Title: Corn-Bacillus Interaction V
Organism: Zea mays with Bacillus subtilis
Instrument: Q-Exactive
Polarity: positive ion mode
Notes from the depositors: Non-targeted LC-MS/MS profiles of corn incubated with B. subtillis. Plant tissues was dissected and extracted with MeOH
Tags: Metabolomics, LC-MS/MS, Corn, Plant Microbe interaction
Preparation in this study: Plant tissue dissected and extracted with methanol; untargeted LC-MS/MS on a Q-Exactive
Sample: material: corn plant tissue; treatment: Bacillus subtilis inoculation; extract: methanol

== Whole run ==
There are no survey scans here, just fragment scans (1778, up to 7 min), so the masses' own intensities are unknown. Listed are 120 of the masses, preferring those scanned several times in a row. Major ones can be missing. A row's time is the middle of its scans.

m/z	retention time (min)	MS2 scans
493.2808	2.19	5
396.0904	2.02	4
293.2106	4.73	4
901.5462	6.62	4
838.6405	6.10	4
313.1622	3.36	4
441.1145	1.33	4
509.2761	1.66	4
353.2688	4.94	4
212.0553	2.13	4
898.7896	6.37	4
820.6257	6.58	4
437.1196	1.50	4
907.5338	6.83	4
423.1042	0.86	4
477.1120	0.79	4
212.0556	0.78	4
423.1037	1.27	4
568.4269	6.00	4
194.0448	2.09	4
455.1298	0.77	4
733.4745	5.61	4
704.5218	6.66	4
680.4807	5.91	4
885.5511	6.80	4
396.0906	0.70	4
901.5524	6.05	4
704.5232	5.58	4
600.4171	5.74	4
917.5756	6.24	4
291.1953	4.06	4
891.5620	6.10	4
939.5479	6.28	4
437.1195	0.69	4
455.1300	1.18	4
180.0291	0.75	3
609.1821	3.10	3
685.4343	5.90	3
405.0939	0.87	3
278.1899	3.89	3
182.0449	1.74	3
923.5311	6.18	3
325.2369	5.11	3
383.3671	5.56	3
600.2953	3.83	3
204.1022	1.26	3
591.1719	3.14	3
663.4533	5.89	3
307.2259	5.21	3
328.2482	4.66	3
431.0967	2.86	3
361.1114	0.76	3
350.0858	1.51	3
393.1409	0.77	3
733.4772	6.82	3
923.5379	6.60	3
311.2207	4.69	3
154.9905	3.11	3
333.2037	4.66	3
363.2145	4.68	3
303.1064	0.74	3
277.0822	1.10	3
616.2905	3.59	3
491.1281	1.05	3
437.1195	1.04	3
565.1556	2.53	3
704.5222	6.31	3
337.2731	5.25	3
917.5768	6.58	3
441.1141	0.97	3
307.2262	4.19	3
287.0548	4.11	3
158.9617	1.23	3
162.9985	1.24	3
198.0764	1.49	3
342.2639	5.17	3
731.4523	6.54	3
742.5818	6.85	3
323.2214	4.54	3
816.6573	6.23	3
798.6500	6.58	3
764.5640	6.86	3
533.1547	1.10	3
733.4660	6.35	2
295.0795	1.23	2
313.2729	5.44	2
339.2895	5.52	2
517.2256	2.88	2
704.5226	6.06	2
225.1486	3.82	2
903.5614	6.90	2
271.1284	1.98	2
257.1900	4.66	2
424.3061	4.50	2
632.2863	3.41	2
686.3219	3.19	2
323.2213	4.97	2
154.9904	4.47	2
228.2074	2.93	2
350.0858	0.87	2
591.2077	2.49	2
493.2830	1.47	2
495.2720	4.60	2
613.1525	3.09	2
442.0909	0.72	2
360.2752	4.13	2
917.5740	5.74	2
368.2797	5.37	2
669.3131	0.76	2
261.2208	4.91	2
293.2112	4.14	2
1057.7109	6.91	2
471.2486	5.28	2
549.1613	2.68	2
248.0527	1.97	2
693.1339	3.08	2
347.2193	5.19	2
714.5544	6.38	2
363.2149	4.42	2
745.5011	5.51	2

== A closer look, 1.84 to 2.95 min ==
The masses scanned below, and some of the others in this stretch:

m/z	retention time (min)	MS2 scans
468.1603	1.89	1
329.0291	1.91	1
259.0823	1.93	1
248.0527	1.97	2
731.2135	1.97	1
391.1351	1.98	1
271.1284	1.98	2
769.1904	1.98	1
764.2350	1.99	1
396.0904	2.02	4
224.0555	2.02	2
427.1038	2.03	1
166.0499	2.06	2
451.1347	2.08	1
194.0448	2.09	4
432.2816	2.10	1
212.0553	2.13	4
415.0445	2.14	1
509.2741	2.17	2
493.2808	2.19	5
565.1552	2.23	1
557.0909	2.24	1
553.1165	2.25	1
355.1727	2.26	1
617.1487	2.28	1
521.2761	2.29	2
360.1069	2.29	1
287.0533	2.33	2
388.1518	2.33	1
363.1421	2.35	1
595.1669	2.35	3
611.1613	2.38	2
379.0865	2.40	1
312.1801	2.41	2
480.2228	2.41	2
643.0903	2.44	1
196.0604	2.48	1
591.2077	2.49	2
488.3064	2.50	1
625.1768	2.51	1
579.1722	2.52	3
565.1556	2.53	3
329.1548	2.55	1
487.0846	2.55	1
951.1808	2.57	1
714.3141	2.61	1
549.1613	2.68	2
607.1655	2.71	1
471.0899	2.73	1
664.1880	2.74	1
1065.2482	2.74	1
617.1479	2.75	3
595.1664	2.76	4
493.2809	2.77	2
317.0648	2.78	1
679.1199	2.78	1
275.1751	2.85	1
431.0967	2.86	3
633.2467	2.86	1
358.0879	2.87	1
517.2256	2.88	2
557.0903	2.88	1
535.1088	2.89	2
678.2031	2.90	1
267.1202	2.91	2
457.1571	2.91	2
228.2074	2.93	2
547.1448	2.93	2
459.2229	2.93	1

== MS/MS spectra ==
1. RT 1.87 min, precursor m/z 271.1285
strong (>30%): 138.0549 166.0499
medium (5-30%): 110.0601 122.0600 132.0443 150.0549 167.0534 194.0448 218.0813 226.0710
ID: Tentative composition C12H19N2O5+. Confidence 0.52.
Fragment ions:
- 226.0710 C10H12NO5+ loss of C2H7N
- 218.0813 C12H12NO3+ loss of 2 H2O + NH3
- 194.0448 C9H8NO4+
- 166.0499 C8H8NO3+
- 150.0549 C8H8NO2+
- 138.0549 C7H8NO2+
- 132.0443 C8H6NO+
- 122.0600 C7H8NO+
- 110.0601 C6H8NO+

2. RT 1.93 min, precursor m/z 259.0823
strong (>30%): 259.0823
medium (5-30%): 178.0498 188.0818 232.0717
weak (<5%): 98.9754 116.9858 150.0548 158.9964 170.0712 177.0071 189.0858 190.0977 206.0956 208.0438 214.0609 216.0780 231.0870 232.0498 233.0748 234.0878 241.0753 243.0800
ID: Ion C12H11N4O3+, likely [M+H]+ of C12H10N4O3; structure open. Confidence 0.93. Class: Pteridines and derivatives.
Fragment ions:
- 259.0823 precursor
- 232.0717 C11H10N3O3+ loss of HCN
- 231.0870 C11H11N4O2+ loss of CO
- 216.0780 C11H10N3O2+ loss of HNCO
- 214.0609 C11H8N3O2+ loss of CH3NO
- 188.0818 C10H10N3O+ loss of C2HNO2
- 178.0498 C9H8NO3+ loss of C3H3N3
- 170.0712 C10H8N3+ loss of C2H3NO3
- 150.0548 C8H8NO2+
Candidates for C12H10N4O3 [M+H]+, with the chance of each:
- 8-methoxy-7-methyl-1H-benzo[g]pteridine-2,4-dione, COc1cc2nc3[nH]c(=O)[nH]c(=O)c3nc2cc1C 0.09
- 11-hydroxylumichrome, Cc1cc2nc3[nH]c(=O)[nH]c(=O)c3nc2cc1CO 0.07
- not listed 0.84

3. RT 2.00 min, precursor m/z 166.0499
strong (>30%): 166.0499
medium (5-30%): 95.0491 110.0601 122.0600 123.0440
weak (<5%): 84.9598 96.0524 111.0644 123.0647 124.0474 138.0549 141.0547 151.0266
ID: C8H7NO3, [M+H]+: Coixol or an isomer (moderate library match). COc1ccc2[nH]c(=O)oc2c1. Belongs to Organoheterocyclic compounds / Benzoxazoles.
Fragment ions:
- 166.0499 precursor
- 151.0266 C7H5NO3+•
- 138.0549 C7H8NO2+ loss of CO
- 123.0440 C7H7O2+ loss of HNCO
- 122.0600 C7H8NO+ loss of CO2
- 110.0601 C6H8NO+ loss of C2O2
- 95.0491 C6H7O+ loss of C2HNO2

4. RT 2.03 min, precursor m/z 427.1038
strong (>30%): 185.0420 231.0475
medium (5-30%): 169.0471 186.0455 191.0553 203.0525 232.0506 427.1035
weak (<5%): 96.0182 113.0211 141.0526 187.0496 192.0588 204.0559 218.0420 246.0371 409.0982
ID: Tentative composition C16H21NNaO11+. The selected precursor is its M+1 isotope peak. Confidence 0.58.

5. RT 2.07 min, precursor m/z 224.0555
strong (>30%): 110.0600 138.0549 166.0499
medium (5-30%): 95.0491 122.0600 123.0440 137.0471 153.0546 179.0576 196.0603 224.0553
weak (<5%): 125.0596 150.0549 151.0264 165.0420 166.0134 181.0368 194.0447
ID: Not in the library, but it fragments like HDMBOA (COc1ccc2c(c1)OC(O)C(=O)N2OC) offset by -2.0157 = -H2. (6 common, 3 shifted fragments) Ion C10H10NO5+, neutral C10H9NO5. The scaffold is a hypothesis.
Fragment ions:
- 224.0553 precursor
- 166.0499 C8H8NO3+ loss of C2H2O2
- 153.0546 C8H9O3+ loss of C2HNO2
- 150.0549 C8H8NO2+ loss of C2H2O3
- 138.0549 C7H8NO2+ loss of C3H2O3
- 122.0600 C7H8NO+
- 110.0600 C6H8NO+

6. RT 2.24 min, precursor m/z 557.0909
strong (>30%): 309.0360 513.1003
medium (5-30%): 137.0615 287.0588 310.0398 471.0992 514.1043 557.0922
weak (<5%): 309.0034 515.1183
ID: Ion C24H22NaO14+, likely [M+Na]+ of C24H22O14; structure open. Confidence 0.97.
Fragment ions:
- 557.0922 precursor
- 513.1003 C23H22NaO12+ loss of CO2
- 309.0360 C15H10NaO6+

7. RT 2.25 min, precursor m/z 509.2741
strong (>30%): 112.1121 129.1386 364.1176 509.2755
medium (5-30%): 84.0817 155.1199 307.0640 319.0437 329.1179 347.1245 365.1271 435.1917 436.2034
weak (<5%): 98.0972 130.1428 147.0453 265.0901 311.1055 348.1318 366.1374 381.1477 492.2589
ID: Ion C28H37N4O5+, likely [M+H]+ of C28H36N4O5; structure open. Confidence 0.93.
Fragment ions:
- 509.2755 precursor
- 435.1917 C25H27N2O5+ loss of C3H10N2
- 365.1271 C21H19NO5+•
- 364.1176 C21H18NO5+
- 347.1245 C20H17N3O3+•
- 129.1386 C7H17N2+
- 112.1121 C7H14N+
- 98.0972 C6H12N+
- 84.0817 C5H10N+

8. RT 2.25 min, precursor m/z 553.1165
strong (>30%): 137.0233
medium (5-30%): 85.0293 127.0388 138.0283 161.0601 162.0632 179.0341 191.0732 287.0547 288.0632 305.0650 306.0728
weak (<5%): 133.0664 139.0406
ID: Ion C24H25O15+, likely [M+H]+ of C24H24O15; structure open. Confidence 0.95.
Fragment ions:
- 305.0650 C15H13O7+
- 287.0547 C15H11O6+
- 179.0341 C9H7O4+
- 161.0601 C10H9O2+
- 137.0233 C7H5O3+
- 127.0388 C6H7O3+
- 85.0293 C4H5O2+
Candidates for C24H24O15 [M+H]+, with the chance of each:
- O=C(O)CC(=O)OCC1OC(OC2=C(c3cc(O)c(O)c(O)c3)OC3C=C(O)C=C(O)C3=C2)C(O)C(O)C1O 0.11
- O=C(CC(=O)OC1OC(CO)C(O)C(O)C1O)OC1=C(c2ccc(O)c(O)c2)OC2C=C(O)C=C(O)C2C1=O 0.03
- not listed 0.86

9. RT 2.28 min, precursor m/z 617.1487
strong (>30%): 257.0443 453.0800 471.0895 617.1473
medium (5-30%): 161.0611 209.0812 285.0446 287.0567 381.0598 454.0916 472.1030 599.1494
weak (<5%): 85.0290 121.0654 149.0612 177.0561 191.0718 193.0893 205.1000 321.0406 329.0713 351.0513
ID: Ion C27H30NaO15+, likely [M+Na]+ of C27H30O15; structure open. Confidence 0.94.
Fragment ions:
- 617.1473 precursor
- 472.1030 C23H20O11+•
- 471.0895 C21H20NaO11+
- 453.0800 C21H18NaO10+
- 329.0713 C10H17O12+
- 287.0567 C15H11O6+
- 257.0443 C14H9O5+
- 209.0812 C11H13O4+
- 121.0654 C8H9O+
- 85.0290 C4H5O2+
Candidates for C27H30O15 [M+Na]+, with the chance of each:
- CC1OC(OC2C(c3c(O)cc(O)c4c(=O)c(O)c(-c5ccc(O)cc5)oc34)OC(CO)C(O)C2O)C(O)C(O)C1O 0.14
- Orientin 2''-O-rhamnoside, CC1OC(OC2C(c3c(O)cc(O)c4c(=O)cc(-c5ccc(O)c(O)c5)oc34)OC(CO)C(O)C2O)C(O)C(O)C1O 0.05
- 2''-O-rhamnosylisoorietin, CC1OC(OC2C(c3c(O)cc4oc(-c5ccc(O)c(O)c5)cc(=O)c4c3O)OC(CO)C(O)C2O)C(O)C(O)C1O 0.03
- not listed 0.78

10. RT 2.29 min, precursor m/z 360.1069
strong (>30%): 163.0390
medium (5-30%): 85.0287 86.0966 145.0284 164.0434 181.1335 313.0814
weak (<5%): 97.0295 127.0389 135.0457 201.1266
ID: Composition C18H18NO7+; not identified further. Confidence 1.00. Class: Carboxylic acids and derivatives.
Fragment ions:
- 163.0390 C9H7O3+
- 145.0284 C9H5O2+
- 85.0287 C4H5O2+

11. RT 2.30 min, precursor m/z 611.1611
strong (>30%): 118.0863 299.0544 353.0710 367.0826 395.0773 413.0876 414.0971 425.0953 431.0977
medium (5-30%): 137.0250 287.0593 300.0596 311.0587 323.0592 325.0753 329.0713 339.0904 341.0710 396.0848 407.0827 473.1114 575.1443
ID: Composition C27H31O16+; not identified further. Confidence 0.99.
Fragment ions:
- 473.1114 C16H25O16+
- 431.0977 C21H19O10+
- 425.0953 C15H21O14+
- 414.0971 C21H18O9+•
- 413.0876 C21H17O9+
- 407.0827 C15H19O13+
- 396.0848 C21H16O8+•
- 367.0826 C20H15O7+
- 353.0710 C12H17O12+
- 341.0710 C11H17O12+
- 339.0904 C12H19O11+
- 329.0713 C10H17O12+
- 325.0753 C11H17O11+
- 323.0592 C11H15O11+
- 299.0544 C16H11O6+
- 287.0593 C8H15O11+

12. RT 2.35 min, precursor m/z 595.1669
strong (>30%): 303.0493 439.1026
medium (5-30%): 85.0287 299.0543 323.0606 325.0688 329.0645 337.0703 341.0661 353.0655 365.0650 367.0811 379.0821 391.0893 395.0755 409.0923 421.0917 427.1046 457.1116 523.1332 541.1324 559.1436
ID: Elutes with scan 9, and the two masses fit one molecule, C27H30O15, as [M+Na]+ there and [M+H]+ here. The ion is then C27H31O15+.
Fragment ions:
- 559.1436 C27H27O13+ loss of 2 H2O
- 541.1324 C27H25O12+ loss of 3 H2O
- 457.1116 C23H21O10+
- 427.1046 C22H19O9+
- 391.0893 C15H19O12+
- 367.0811 C20H15O7+
- 353.0655 C19H13O7+
- 341.0661 C18H13O7+
- 337.0703 C19H13O6+
- 329.0645 C17H13O7+
- 325.0688 C18H13O6+
- 323.0606 C11H15O11+
- 303.0493 C15H11O7+
- 299.0543 C16H11O6+
- 85.0287 C4H5O2+

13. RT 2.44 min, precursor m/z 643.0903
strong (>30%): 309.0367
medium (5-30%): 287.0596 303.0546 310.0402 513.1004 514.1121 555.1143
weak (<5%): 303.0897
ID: Ion C27H24NaO17+, likely [M+Na]+ of C27H24O17; structure open. Confidence 0.97. Class: Flavonoids.
Fragment ions:
- 309.0367 C15H10NaO6+
- 303.0546 C8H15O12+
- 287.0596 C8H15O11+

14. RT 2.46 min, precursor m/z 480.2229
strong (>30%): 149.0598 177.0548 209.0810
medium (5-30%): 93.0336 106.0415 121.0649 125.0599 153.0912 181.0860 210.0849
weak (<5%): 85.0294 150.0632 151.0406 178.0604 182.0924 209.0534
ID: Ion C24H34NO9+, likely [M+NH4]+ of C24H30O9; structure open. Confidence 0.96.
Fragment ions:
- 209.0810 C11H13O4+
- 181.0860 C10H13O3+
- 177.0548 C10H9O3+
- 153.0912 C9H13O2+
- 149.0598 C9H9O2+
- 125.0599 C7H9O2+
- 121.0649 C8H9O+
- 93.0336 C6H5O+

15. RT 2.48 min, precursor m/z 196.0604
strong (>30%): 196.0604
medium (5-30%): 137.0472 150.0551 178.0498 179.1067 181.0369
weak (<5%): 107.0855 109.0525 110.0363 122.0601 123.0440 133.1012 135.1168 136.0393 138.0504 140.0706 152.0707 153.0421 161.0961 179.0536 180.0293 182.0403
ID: Ion C9H10NO4+, likely [M+H]+ of C9H9NO4; structure open. Confidence 0.98.
Fragment ions:
- 196.0604 precursor
- 181.0369 C8H7NO4+•
- 178.0498 C9H8NO3+ loss of H2O
- 152.0707 C8H10NO2+ loss of CO2
- 150.0551 C8H8NO2+ loss of CH2O2
- 140.0706 C7H10NO2+ loss of C2O2
- 137.0472 C7H7NO2+•
- 123.0440 C7H7O2+ loss of C2H3NO2
- 122.0601 C7H8NO+ loss of C2H2O3
Candidates for C9H9NO4 [M+H]+, with the chance of each:
- 5,6-dimethoxy-1H-2,1-benzoxazol-3-one, COc1cc2[nH]oc(=O)c2cc1OC 0.08
- 5,6-dimethoxy-3H-1,3-benzoxazol-2-one, COc1cc2[nH]c(=O)oc2cc1OC 0.06
- 2-Hydroxy-6,7-dimethoxybenzoxazole, COc1ccc2[nH]c(=O)oc2c1OC 0.06
- not listed 0.80

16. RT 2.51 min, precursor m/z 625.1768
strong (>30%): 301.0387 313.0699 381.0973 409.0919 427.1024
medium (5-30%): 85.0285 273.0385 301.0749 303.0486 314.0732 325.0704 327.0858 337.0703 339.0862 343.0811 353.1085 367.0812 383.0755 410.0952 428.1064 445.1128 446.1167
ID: Composition C28H33O16+; not identified further. Confidence 1.00. Class: Flavonoids.
Fragment ions:
- 445.1128 C22H21O10+
- 427.1024 C22H19O9+
- 383.0755 C20H15O8+
- 381.0973 C21H17O7+
- 367.0812 C20H15O7+
- 353.1085 C13H21O11+
- 343.0811 C18H15O7+
- 339.0862 C19H15O6+
- 337.0703 C19H13O6+
- 327.0858 C18H15O6+
- 325.0704 C18H13O6+
- 313.0699 C17H13O6+
- 303.0486 C15H11O7+
- 301.0749 C9H17O11+
- 301.0387 C8H13O12+
- 273.0385 C14H9O6+
- 85.0285 C4H5O2+

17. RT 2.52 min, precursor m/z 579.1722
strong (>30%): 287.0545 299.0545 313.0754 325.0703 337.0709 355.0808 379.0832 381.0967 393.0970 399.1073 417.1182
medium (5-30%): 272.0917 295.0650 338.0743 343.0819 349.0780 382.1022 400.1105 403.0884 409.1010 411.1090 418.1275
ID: Ion C27H31O14+, likely [M+H]+ of C27H30O14; structure open. Confidence 0.95. Class: Flavonoids.
Fragment ions:
- 418.1275 C21H22O9+•
- 417.1182 C21H21O9+
- 411.1090 C22H19O8+
- 403.0884 C16H19O12+
- 399.1073 C21H19O8+
- 381.0967 C21H17O7+
- 355.0808 C19H15O7+
- 349.0780 C13H17O11+
- 343.0819 C18H15O7+
- 337.0709 C19H13O6+
- 325.0703 C18H13O6+
- 313.0754 C10H17O11+
- 299.0545 C16H11O6+
- 295.0650 C10H15O10+
- 287.0545 C15H11O6+

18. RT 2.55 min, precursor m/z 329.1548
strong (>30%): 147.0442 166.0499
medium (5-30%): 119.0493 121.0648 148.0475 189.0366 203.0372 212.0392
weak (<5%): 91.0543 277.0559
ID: Tentative composition C14H26NaO7+. This scan alone may not settle the call. Confidence 0.69.
Fragment ions:
- 189.0366 C5H10NaO6+
- 147.0442 C9H7O2+
- 121.0648 C8H9O+
- 119.0493 C8H7O+

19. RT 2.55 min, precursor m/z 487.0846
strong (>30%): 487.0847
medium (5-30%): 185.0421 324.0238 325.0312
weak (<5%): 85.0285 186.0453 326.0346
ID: Composition C21H20NaO12+; not identified further. Confidence 1.00. Class: Flavonoids.
Fragment ions:
- 487.0847 precursor
- 325.0312 C15H10NaO7+
- 324.0238 C15H9NaO7+•
- 185.0421 C6H10NaO5+

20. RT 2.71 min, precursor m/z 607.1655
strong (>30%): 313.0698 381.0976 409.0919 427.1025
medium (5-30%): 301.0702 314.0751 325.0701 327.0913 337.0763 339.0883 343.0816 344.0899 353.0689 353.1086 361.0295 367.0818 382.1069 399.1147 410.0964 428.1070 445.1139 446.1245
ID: Ion C28H31O15+, likely [M+H]+ of C28H30O15; structure open. Confidence 0.83. Class: Flavonoids.
Fragment ions:
- 445.1139 C22H21O10+
- 427.1025 C22H19O9+
- 409.0919 C22H17O8+
- 399.1147 C14H23O13+
- 382.1069 C21H18O7+•
- 381.0976 C21H17O7+
- 367.0818 C20H15O7+
- 353.1086 C13H21O11+
- 343.0816 C18H15O7+
- 339.0883 C19H15O6+
- 337.0763 C12H17O11+
- 327.0913 C11H19O11+
- 325.0701 C18H13O6+
- 313.0698 C17H13O6+
- 301.0702 C16H13O6+

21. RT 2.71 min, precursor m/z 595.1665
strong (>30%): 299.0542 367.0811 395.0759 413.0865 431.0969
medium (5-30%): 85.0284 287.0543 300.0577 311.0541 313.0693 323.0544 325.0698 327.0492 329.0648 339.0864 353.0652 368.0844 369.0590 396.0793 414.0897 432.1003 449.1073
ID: Composition C27H31O15+; not identified further. Confidence 1.00.
Fragment ions:
- 449.1073 C21H21O11+
- 431.0969 C21H19O10+
- 413.0865 C21H17O9+
- 369.0590 C19H13O8+
- 367.0811 C20H15O7+
- 353.0652 C19H13O7+
- 339.0864 C19H15O6+
- 329.0648 C17H13O7+
- 327.0492 C17H11O7+
- 325.0698 C18H13O6+
- 323.0544 C18H11O6+
- 313.0693 C17H13O6+
- 311.0541 C17H11O6+
- 299.0542 C16H11O6+
- 287.0543 C15H11O6+
- 85.0284 C4H5O2+

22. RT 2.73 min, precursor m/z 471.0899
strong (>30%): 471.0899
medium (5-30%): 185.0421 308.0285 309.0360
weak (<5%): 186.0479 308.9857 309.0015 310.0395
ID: Composition C21H20NaO11+; not identified further. Confidence 0.99. Class: Flavonoids.
Fragment ions:
- 471.0899 precursor
- 309.0360 C15H10NaO6+
- 308.0285 C15H9NaO6+•
- 185.0421 C6H10NaO5+

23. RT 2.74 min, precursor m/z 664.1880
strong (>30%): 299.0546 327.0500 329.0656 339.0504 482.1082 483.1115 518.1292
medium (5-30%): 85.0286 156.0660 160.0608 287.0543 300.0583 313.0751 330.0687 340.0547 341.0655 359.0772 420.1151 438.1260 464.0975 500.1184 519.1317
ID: Ion C30H34NO16+, likely [M+H]+ of C30H33NO16; structure open. Confidence 0.96.
Fragment ions:
- 518.1292 C24H24NO12+
- 500.1184 C24H22NO11+
- 482.1082 C24H20NO10+
- 464.0975 C21H20O12+•
- 438.1260 C16H24NO13+
- 420.1151 C16H22NO12+
- 359.0772 C18H15O8+
- 341.0655 C18H13O7+
- 339.0504 C18H11O7+
- 329.0656 C17H13O7+
- 327.0500 C17H11O7+
- 313.0751 C10H17O11+
- 299.0546 C16H11O6+
- 287.0543 C15H11O6+
- 160.0608 C6H10NO4+
- 156.0660 C7H10NO3+
- 85.0286 C4H5O2+

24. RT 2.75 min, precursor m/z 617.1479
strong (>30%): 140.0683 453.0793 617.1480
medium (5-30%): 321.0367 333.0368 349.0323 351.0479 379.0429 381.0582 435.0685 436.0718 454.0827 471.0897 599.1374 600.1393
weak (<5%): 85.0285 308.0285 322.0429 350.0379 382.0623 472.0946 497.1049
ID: [M+Na]+ of C27H30O15; probably 2''-O-rhamnosylisoorietin, CC1OC(OC2C(c3c(O)cc4oc(-c5ccc(O)c(O)c5)cc(=O)c4c3O)OC(CO)C(O)C2O)C(O)C(O)C1O or a near isomer. Confidence 0.84.
Fragment ions:
- 617.1480 precursor
- 599.1374 C27H28NaO14+ loss of H2O
- 471.0897 C21H20NaO11+
- 453.0793 C21H18NaO10+
- 435.0685 C21H16NaO9+
- 379.0429 C18H12NaO8+
- 349.0323 C17H10NaO7+
- 333.0368 C17H10NaO6+
- 321.0367 C16H10NaO6+
- 85.0285 C4H5O2+
Candidates for C27H30O15 [M+Na]+, with the chance of each:
- 2''-O-rhamnosylisoorietin, CC1OC(OC2C(c3c(O)cc4oc(-c5ccc(O)c(O)c5)cc(=O)c4c3O)OC(CO)C(O)C2O)C(O)C(O)C1O 0.32
- Orientin 2''-O-rhamnoside, CC1OC(OC2C(c3c(O)cc(O)c4c(=O)cc(-c5ccc(O)c(O)c5)oc34)OC(CO)C(O)C2O)C(O)C(O)C1O 0.04
- not listed 0.64

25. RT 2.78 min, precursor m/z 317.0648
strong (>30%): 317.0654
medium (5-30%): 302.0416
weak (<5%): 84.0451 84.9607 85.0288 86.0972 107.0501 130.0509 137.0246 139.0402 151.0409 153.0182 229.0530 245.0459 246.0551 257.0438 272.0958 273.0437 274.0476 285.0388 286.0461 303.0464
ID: Composition C16H13O7+; not identified further. Confidence 1.00. Class: Flavonoids.
Fragment ions:
- 317.0654 precursor
- 302.0416 C15H10O7+•
- 285.0388 C15H9O6+ loss of CH4O
- 274.0476 C14H10O6+•
- 257.0438 C14H9O5+ loss of C2H4O2
- 245.0459 C13H9O5+ loss of C3H4O2
- 153.0182 C7H5O4+
- 107.0501 C7H7O+
- 85.0288 C4H5O2+

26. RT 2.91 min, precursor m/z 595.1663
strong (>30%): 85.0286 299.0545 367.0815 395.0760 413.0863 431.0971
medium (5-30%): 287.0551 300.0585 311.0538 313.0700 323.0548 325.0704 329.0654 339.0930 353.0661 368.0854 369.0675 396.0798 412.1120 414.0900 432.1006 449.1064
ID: Elutes with scan 24, and the two masses fit one molecule, C27H30O15, as [M+Na]+ there and [M+H]+ here. So this ion is probably C27H31O15+.
Fragment ions:
- 449.1064 C21H21O11+
- 431.0971 C21H19O10+
- 413.0863 C21H17O9+
- 369.0675 C12H17O13+
- 367.0815 C20H15O7+
- 353.0661 C19H13O7+
- 339.0930 C12H19O11+
- 329.0654 C17H13O7+
- 325.0704 C18H13O6+
- 323.0548 C18H11O6+
- 313.0700 C17H13O6+
- 311.0538 C17H11O6+
- 299.0545 C16H11O6+
- 287.0551 C15H11O6+
- 85.0286 C4H5O2+

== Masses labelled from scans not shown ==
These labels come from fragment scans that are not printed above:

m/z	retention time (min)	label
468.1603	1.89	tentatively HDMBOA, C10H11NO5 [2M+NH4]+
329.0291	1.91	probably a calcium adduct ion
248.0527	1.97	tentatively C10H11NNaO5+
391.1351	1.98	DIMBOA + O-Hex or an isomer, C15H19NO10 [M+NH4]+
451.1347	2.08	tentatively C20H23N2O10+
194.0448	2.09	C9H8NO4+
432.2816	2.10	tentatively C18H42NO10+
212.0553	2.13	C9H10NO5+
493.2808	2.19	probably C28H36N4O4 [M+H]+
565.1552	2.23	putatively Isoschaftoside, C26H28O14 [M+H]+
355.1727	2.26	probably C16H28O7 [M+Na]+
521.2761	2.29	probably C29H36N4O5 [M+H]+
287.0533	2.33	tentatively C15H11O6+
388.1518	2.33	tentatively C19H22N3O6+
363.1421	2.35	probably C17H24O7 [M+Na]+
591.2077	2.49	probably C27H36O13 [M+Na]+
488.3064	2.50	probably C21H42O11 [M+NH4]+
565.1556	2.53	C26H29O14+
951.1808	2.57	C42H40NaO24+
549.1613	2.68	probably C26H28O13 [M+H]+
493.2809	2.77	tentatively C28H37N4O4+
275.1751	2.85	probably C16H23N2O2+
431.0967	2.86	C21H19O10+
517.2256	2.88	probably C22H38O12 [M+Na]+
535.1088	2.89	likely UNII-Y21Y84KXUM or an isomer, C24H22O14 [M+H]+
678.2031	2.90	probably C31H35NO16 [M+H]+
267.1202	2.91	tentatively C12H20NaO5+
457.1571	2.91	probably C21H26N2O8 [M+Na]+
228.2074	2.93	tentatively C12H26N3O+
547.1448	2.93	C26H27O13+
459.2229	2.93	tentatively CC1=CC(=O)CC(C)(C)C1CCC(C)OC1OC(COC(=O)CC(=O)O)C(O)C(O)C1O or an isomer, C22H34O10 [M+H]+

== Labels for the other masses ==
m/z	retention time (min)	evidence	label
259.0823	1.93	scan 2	probably C12H10N4O3 [M+H]+
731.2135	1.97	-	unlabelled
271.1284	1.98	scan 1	tentatively C12H19N2O5+
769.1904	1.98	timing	probably [2M+Na]+ of the molecule that gives 391.1351 (DIMBOA + O-Hex or an isomer)
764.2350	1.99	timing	probably [2M+NH4]+ of the molecule that gives 391.1351 (DIMBOA + O-Hex or an isomer)
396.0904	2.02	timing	probably [M+Na]+ of the molecule that gives 391.1351 (DIMBOA + O-Hex or an isomer)
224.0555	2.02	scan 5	C10H10NO5+
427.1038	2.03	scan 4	perhaps an isotope peak of C16H21NNaO11+
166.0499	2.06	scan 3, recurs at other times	tentatively Coixol or an isomer, C8H7NO3 [M+H]+ (perhaps background, or a peak's tail)
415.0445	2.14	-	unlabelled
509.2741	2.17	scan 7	probably C28H36N4O5 [M+H]+
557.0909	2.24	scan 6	probably C24H22O14 [M+Na]+
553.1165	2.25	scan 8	probably C24H24O15 [M+H]+
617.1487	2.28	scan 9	probably C27H30O15 [M+Na]+
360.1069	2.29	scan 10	C18H18NO7+
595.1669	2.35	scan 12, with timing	probably [M+H]+ of the molecule that gives 617.1487 (C27H30O15)
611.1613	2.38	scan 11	C27H31O16+
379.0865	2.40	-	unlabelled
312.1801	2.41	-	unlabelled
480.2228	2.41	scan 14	probably C24H30O9 [M+NH4]+
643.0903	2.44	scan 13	probably C27H24O17 [M+Na]+
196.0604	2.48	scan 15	probably C9H9NO4 [M+H]+
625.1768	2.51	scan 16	C28H33O16+
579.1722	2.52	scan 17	probably C27H30O14 [M+H]+
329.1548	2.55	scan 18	tentatively C14H26NaO7+
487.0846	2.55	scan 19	C21H20NaO12+
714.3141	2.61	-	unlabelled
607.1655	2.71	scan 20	probably C28H30O15 [M+H]+
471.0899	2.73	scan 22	C21H20NaO11+
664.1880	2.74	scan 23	probably C30H33NO16 [M+H]+
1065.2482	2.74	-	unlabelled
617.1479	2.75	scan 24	likely 2''-O-rhamnosylisoorietin or an isomer, C27H30O15 [M+Na]+
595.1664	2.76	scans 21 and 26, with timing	probably [M+H]+ of the molecule that gives 617.1479 (likely 2''-O-rhamnosylisoorietin or an isomer)
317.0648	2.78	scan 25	C16H13O7+
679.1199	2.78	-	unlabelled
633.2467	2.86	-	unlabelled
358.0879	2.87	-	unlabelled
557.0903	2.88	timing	probably [M+Na]+ of the molecule that gives 535.1088 (likely UNII-Y21Y84KXUM or an isomer)

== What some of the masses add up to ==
- At 1.98 min, 4 masses probably come from one molecule, DIMBOA + O-Hex or an isomer (C15H19NO10): 391.1351 [M+NH4]+, 396.0904 [M+Na]+, 769.1904 [2M+Na]+ and 764.2350 [2M+NH4]+.
- At 2.28 min, 2 masses probably come from one molecule, C27H30O15: 617.1487 [M+Na]+ and 595.1669 [M+H]+.
- At 2.75 min, 2 masses probably come from one molecule, likely 2''-O-rhamnosylisoorietin or an isomer (C27H30O15): 617.1479 [M+Na]+ and 595.1664 [M+H]+.
- At 2.89 min, 2 masses probably come from one molecule, likely UNII-Y21Y84KXUM or an isomer (C24H22O14): 535.1088 [M+H]+ and 557.0903 [M+Na]+.